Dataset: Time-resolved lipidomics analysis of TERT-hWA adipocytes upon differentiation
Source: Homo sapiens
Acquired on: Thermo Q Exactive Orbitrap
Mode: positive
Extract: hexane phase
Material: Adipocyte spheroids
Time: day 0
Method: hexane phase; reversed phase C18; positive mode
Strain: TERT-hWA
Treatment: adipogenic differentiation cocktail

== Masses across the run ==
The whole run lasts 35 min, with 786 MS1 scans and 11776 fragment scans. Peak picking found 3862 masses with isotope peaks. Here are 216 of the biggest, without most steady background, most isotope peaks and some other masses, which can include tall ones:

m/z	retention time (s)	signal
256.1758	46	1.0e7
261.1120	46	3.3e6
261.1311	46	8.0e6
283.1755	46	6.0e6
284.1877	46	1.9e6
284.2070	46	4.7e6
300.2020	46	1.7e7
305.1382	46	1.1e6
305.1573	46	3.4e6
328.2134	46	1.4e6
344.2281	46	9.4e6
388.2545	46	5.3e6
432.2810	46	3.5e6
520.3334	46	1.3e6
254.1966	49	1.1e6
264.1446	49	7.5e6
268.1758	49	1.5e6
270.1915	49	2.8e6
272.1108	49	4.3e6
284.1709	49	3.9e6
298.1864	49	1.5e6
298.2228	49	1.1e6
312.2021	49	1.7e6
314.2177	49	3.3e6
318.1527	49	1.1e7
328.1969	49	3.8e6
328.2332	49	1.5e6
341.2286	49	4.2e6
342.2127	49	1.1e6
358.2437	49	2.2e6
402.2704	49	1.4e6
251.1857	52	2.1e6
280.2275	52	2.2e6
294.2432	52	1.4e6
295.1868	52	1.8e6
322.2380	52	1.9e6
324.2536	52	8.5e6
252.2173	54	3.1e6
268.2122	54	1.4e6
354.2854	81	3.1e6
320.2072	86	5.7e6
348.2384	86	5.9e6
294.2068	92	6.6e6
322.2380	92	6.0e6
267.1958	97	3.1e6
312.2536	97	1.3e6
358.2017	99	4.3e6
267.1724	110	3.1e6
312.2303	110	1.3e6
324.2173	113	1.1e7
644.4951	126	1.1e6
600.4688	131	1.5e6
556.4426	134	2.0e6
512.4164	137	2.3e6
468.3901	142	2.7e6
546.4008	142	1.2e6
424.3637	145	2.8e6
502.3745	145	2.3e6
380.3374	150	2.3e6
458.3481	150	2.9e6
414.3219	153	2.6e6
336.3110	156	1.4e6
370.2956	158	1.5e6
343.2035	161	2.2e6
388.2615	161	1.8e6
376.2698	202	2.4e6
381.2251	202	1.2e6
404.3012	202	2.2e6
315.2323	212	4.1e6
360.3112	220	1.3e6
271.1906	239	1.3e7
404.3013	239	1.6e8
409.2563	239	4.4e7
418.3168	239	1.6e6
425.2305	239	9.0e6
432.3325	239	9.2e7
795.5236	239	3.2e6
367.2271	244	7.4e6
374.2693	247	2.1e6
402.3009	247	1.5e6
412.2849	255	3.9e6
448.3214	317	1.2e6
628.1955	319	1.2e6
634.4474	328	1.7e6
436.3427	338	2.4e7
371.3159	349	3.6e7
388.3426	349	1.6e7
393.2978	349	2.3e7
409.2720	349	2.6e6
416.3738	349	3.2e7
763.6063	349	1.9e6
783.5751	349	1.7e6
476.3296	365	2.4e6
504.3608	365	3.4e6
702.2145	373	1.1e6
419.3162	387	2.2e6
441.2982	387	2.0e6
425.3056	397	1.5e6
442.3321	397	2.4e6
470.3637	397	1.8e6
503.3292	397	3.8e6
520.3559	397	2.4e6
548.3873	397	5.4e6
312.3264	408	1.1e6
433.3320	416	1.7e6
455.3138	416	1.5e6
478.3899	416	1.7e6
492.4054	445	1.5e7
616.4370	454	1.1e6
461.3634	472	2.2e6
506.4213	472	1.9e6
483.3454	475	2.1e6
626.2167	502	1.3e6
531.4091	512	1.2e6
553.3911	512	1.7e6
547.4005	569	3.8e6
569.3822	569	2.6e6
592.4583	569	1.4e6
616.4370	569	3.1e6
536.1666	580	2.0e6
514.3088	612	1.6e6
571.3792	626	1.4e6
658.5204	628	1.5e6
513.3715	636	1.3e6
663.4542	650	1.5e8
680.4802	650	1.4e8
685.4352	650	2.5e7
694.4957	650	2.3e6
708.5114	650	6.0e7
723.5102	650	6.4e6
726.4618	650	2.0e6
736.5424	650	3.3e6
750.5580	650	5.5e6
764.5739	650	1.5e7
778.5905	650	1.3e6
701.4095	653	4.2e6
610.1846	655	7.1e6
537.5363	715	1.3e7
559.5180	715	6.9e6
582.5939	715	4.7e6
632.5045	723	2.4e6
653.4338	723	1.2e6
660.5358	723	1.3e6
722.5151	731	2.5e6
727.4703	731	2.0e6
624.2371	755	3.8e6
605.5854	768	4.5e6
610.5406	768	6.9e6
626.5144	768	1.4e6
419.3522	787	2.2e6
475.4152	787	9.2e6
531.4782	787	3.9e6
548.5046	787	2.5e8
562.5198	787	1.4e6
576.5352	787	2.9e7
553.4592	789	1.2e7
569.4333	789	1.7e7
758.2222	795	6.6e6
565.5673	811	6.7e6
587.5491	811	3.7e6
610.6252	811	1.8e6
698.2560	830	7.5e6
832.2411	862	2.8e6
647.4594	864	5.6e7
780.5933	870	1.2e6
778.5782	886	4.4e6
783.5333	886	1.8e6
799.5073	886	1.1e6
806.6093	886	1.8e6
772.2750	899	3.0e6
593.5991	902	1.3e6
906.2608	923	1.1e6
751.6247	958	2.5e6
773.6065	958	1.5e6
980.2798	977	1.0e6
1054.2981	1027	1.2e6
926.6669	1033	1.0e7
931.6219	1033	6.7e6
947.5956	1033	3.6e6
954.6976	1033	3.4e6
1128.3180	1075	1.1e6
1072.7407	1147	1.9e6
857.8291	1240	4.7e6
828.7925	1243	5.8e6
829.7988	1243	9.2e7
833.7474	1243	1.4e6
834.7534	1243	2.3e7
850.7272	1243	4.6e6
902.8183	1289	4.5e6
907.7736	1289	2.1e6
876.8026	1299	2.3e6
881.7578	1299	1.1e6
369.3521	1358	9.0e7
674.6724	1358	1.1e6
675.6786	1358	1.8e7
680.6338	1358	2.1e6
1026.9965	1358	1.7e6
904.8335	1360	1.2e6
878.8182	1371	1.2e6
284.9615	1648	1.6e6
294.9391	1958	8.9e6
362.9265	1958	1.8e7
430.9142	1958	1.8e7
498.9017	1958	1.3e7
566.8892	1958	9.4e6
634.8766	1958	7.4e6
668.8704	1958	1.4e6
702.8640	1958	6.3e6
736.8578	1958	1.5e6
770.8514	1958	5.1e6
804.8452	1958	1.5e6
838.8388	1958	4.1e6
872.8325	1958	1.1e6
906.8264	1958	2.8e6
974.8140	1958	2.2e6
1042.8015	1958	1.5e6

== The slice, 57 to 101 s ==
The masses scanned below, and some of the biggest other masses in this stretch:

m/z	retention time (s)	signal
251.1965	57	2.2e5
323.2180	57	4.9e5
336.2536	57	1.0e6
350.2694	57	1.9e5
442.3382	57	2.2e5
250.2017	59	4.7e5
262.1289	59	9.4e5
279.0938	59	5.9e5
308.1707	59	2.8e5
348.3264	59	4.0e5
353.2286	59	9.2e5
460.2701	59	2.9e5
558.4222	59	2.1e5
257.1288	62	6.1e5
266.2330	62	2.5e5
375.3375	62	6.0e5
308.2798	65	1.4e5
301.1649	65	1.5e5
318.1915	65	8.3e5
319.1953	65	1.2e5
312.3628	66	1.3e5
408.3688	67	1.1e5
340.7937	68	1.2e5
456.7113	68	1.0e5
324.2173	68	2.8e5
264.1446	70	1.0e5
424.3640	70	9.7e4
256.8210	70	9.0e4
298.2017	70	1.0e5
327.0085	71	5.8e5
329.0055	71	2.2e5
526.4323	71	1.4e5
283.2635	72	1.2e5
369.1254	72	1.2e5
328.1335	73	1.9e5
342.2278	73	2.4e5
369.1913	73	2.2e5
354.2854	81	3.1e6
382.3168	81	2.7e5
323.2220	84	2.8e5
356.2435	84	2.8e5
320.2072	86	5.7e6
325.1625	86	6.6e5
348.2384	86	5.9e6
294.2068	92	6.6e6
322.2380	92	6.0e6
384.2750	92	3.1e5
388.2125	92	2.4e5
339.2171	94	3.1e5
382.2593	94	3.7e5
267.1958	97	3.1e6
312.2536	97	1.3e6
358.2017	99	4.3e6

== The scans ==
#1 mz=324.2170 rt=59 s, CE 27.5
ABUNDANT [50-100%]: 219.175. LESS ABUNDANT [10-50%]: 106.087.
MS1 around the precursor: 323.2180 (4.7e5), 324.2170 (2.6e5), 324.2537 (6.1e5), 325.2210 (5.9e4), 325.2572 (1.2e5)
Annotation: Best ion formula, uncertain: C18H30NO4+. The spectrum may be mixed.
Assigned peaks:
  m/z 219.175 C15H23O+

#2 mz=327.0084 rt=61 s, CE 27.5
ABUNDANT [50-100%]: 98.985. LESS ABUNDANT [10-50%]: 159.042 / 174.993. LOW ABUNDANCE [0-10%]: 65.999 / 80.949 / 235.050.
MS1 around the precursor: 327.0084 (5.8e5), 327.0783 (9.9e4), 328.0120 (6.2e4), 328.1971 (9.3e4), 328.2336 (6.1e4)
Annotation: Best ion formula, uncertain: C9H19Cl3O4P+.

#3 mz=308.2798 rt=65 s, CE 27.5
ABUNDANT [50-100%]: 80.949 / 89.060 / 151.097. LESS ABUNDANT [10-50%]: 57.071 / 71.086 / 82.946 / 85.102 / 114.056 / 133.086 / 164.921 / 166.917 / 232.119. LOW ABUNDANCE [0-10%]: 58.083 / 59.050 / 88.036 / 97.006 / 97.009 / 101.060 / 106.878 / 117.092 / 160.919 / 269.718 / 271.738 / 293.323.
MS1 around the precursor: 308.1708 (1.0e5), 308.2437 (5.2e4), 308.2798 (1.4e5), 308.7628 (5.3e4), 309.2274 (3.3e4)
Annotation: Ion C16H38NO4+, likely [M+NH4]+ of C16H34O4; structure open. The spectrum may be mixed.

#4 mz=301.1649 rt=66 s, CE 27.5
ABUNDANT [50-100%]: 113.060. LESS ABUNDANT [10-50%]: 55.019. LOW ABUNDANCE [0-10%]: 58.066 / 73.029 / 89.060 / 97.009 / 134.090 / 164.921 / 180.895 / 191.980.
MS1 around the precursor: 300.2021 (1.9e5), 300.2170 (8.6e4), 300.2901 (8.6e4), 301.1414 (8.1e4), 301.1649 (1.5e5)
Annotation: Best ion formula, uncertain: C15H25O6+. The spectrum may be mixed.
Assigned peaks:
  m/z 113.060 C6H9O2+
  m/z 73.029 C3H5O2+
  m/z 55.019 C3H3O+

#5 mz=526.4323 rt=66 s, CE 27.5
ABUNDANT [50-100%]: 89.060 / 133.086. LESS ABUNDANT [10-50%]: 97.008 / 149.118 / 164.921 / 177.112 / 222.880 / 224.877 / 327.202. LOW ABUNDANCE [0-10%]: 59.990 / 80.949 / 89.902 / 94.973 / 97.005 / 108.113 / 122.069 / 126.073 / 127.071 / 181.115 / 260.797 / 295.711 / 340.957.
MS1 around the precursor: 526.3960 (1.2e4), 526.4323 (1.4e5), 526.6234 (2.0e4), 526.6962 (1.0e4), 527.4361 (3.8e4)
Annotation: Ion C27H60NO8+, likely [M+NH4]+ of C27H56O8; structure open. Likely class: Organooxygen compounds.
Candidates for C27H56O8 [M+NH4]+, with the chance of each:
  CCCCCCCCCCCCCOCCOCCOCCOCCOCCOCCOCCO: 0.44
  CC(C)CCCCCCCCCCOCCOCCOCCOCCOCCOCCOCCO: 0.08
  other: 0.48
Assigned peaks:
  m/z 327.202 C14H31O8+
  m/z 149.118 C7H17O3+

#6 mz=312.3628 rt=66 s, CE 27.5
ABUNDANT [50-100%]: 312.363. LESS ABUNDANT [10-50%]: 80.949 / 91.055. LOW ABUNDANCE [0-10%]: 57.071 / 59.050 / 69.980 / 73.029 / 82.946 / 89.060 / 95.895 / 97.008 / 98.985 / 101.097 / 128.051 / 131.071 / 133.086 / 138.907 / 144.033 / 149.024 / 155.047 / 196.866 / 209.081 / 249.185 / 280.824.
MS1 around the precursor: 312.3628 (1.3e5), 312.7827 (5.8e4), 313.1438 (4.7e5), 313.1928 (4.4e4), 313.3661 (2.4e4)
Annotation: Fragments with one fitting formula: 101.097 C6H13O+, 91.055 C7H7+. No confident formula. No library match. The spectrum may be mixed.

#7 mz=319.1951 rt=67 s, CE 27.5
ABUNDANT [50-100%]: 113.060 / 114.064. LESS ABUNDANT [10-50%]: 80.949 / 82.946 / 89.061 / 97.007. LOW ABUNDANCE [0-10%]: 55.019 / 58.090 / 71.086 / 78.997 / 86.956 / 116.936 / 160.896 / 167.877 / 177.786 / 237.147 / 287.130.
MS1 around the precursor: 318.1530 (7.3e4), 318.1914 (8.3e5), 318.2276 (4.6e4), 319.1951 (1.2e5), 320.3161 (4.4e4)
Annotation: Ion formula C15H28NO6+; adduct and structure open. What was isolated is the M+1 isotope of that ion.

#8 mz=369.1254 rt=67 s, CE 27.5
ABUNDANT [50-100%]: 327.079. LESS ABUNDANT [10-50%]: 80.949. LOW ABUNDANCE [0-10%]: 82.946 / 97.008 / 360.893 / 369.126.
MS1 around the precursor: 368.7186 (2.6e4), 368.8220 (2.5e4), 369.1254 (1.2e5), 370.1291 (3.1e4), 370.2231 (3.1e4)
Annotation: Tentatively 2-Isopropylphenyl diphenyl phosphate, CC(C)c1ccccc1OP(=O)(Oc1ccccc1)Oc1ccccc1 (C21H21O4P, [M+H]+). A better scan would help confirm this.
Candidates for C21H21O4P [M+H]+, with the chance of each:
  2-Isopropylphenyl diphenyl phosphate, CC(C)c1ccccc1OP(=O)(Oc1ccccc1)Oc1ccccc1: 0.66
  other: 0.34
Assigned peaks:
  m/z 369.126 precursor
  m/z 327.079 C18H16O4P+ (loss of C3H6)

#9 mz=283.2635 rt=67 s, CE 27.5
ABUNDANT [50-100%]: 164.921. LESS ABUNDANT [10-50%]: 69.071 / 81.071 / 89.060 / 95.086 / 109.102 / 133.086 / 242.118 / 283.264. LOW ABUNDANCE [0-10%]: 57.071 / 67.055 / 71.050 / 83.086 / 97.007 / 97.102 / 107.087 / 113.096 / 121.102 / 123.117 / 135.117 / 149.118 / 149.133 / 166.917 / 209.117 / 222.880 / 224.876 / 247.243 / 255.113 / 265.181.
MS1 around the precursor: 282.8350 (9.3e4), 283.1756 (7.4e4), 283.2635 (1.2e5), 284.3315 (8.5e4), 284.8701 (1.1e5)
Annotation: Best ion formula, uncertain: C18H35O2+. The spectrum may be mixed.

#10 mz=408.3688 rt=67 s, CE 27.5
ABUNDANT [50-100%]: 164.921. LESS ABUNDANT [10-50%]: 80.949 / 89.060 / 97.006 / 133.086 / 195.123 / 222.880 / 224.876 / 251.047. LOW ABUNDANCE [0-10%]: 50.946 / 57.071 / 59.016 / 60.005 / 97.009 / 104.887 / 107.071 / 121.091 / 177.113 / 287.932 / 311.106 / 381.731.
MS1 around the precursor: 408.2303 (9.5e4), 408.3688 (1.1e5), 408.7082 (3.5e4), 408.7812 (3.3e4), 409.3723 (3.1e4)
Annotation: Best ion formula, uncertain: C22H50NO5+. This spectrum alone may not be enough to confirm it. Some main peaks are unassigned, so the spectrum may be mixed. The spectrum may be mixed.

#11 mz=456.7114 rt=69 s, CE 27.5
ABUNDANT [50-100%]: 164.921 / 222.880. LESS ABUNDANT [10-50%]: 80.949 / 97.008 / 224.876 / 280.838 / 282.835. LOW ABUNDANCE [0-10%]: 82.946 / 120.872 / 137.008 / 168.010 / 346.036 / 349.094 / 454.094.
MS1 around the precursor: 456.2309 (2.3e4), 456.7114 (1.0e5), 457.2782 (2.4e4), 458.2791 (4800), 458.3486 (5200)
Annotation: Reads as inorganic or metal-containing ion.

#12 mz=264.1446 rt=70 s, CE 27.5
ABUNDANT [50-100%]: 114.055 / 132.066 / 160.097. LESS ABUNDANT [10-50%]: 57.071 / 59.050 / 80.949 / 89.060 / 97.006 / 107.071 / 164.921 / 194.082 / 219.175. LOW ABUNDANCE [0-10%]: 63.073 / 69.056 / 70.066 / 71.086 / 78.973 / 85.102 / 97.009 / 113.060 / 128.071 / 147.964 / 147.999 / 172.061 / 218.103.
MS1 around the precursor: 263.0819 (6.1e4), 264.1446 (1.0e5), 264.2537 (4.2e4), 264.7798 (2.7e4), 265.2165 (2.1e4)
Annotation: Best ion formula, uncertain: C11H22NO6+. The spectrum may be mixed.
Assigned peaks:
  m/z 218.103 C9H16NO5+ (loss of C2H6O)
  m/z 194.082 C10H12NO3+
  m/z 160.097 C7H14NO3+
  m/z 132.066 C5H10NO3+
  m/z 128.071 C6H10NO2+
  m/z 114.055 C5H8NO2+
  m/z 113.060 C6H9O2+
  m/z 107.071 C4H11O3+
  m/z 89.060 C4H9O2+
  m/z 85.102 C6H13+
  m/z 71.086 C5H11+
  m/z 70.066 C4H8N+
  m/z 59.050 C3H7O+
  m/z 57.071 C4H9+

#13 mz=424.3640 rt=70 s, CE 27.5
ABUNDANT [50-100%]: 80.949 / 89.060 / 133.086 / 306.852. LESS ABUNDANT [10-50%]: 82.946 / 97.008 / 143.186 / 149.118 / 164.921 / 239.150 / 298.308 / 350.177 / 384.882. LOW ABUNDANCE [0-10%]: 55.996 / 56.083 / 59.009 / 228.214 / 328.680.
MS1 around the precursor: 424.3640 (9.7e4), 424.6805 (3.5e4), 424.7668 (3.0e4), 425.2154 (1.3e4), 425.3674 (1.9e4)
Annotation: Ion formula C22H50NO6+; adduct and structure open. Some main peaks are unassigned, so the spectrum may be mixed. The spectrum may be mixed.

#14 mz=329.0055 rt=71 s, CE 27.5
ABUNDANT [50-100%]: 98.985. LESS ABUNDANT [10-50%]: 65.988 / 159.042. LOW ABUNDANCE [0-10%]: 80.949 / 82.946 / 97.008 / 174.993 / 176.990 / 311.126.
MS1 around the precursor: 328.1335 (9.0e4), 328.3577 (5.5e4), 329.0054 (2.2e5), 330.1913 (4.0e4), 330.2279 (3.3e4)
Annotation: Best ion formula, uncertain: C9H19Cl3O4P+. What was isolated is the M+2 isotope of that ion.

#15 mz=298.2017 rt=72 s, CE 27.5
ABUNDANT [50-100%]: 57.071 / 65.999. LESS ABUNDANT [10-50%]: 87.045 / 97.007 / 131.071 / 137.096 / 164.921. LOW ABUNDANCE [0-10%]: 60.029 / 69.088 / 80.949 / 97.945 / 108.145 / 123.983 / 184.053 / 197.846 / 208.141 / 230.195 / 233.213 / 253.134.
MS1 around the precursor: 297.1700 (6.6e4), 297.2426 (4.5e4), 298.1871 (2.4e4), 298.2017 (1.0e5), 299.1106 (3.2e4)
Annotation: Ion C16H28NO4+, likely [M+NH4]+ of C16H24O4; structure open. The spectrum may be mixed.
Assigned peaks:
  m/z 137.096 C9H13O+
  m/z 131.071 C6H11O3+
  m/z 87.045 C4H7O2+
  m/z 57.071 C4H9+

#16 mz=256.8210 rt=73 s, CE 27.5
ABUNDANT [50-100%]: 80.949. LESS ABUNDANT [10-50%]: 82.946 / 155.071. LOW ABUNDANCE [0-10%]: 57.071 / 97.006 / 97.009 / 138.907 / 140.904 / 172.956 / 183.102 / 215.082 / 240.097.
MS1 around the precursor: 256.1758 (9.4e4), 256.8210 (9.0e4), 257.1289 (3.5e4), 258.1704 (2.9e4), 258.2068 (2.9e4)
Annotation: Reads as inorganic or metal-containing ion. A better scan would help confirm this. The spectrum may be mixed.

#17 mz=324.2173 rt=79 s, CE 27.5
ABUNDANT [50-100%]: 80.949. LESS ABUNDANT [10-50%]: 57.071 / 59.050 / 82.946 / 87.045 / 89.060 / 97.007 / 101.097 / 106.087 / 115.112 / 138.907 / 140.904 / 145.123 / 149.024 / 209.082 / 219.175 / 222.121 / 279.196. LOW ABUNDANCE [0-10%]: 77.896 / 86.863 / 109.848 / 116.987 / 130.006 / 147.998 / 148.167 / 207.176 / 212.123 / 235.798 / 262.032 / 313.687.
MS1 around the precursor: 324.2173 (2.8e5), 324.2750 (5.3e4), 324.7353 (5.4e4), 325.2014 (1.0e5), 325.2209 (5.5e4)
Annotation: Best ion formula, uncertain: C18H30NO4+.
Assigned peaks:
  m/z 279.196 C17H27O3+ (loss of CH3NO)
  m/z 219.175 C15H23O+
  m/z 209.082 C11H13O4+
  m/z 149.024 C8H5O3+
  m/z 145.123 C8H17O2+
  m/z 115.112 C7H15O+
  m/z 101.097 C6H13O+
  m/z 87.045 C4H7O2+
  m/z 59.050 C3H7O+
  m/z 57.071 C4H9+

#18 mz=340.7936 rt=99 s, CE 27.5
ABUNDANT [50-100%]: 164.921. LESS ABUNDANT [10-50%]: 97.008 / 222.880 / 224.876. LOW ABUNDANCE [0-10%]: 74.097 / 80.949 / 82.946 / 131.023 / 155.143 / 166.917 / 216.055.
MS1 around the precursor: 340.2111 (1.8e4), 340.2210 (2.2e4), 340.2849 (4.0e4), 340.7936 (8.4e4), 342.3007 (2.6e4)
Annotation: Reads as inorganic or metal-containing ion.

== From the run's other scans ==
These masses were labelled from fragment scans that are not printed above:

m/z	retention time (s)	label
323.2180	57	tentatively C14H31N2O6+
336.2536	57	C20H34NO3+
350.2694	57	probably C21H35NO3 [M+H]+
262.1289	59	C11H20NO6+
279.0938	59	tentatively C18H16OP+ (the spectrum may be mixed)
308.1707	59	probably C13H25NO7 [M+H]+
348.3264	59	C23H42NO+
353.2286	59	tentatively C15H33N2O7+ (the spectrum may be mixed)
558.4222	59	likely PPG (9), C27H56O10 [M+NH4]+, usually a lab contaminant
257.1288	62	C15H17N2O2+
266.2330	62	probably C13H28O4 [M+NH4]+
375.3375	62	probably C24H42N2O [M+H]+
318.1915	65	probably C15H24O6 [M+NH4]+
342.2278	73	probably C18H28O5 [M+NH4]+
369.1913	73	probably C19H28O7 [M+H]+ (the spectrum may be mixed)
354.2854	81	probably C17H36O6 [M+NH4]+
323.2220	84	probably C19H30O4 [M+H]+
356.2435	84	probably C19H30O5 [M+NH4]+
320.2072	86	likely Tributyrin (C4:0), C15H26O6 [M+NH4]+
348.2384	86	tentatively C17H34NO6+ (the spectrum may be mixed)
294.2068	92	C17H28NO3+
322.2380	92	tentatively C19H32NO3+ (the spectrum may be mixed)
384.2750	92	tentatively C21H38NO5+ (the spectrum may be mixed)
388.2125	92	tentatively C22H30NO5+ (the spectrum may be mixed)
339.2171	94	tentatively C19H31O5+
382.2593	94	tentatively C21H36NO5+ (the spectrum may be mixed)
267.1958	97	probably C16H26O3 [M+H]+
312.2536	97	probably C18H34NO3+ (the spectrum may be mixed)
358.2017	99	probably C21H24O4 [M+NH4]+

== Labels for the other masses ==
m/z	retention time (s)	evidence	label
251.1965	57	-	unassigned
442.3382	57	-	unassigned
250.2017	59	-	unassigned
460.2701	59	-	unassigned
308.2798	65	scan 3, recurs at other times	probably C16H34O4 [M+NH4]+ (the spectrum may be mixed) (perhaps background, or a peak's tail)
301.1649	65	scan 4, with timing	probably [M+H]+ of the molecule that gives 318.1915 (C15H24O6)
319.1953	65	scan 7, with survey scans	probably an isotope peak of 318.1915
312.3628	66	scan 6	unassigned
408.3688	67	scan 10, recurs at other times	tentatively C22H50NO5+ (the spectrum may be mixed) (perhaps background, or a peak's tail)
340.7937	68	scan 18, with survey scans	probably an isotope peak of 338.7968
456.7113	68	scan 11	probably an inorganic or metal-containing ion
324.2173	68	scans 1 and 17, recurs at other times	tentatively C18H30NO4+ (the spectrum may be mixed) (perhaps background, or a peak's tail)
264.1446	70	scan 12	tentatively C11H22NO6+ (the spectrum may be mixed)
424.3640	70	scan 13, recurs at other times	probably C22H50NO6+ (the spectrum may be mixed) (perhaps background, or a peak's tail)
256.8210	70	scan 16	probably an inorganic or metal-containing ion
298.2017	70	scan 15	probably C16H24O4 [M+NH4]+ (the spectrum may be mixed)
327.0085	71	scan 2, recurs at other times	tentatively C9H19Cl3O4P+ (perhaps background, or a peak's tail)
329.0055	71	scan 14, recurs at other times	perhaps an isotope peak of C9H19Cl3O4P+ (perhaps background, or a peak's tail)
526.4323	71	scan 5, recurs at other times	probably C27H56O8 [M+NH4]+ (perhaps background, or a peak's tail)
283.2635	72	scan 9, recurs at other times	tentatively C18H35O2+ (the spectrum may be mixed) (perhaps background, or a peak's tail)
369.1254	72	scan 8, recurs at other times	tentatively 2-Isopropylphenyl diphenyl phosphate, C21H21O4P [M+H]+, usually a lab contaminant (perhaps background, or a peak's tail)
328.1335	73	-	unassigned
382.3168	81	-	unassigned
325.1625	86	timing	probably [M+Na]+ of the molecule that gives 320.2072 (likely Tributyrin (C4:0))

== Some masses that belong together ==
- At 65 s, 2 masses probably come from one molecule, C15H24O6: 318.1915 [M+NH4]+ and 301.1649 [M+H]+.
- At 86 s, 2 masses probably come from one molecule, likely Tributyrin (C4:0) (C15H26O6): 320.2072 [M+NH4]+ and 325.1625 [M+Na]+.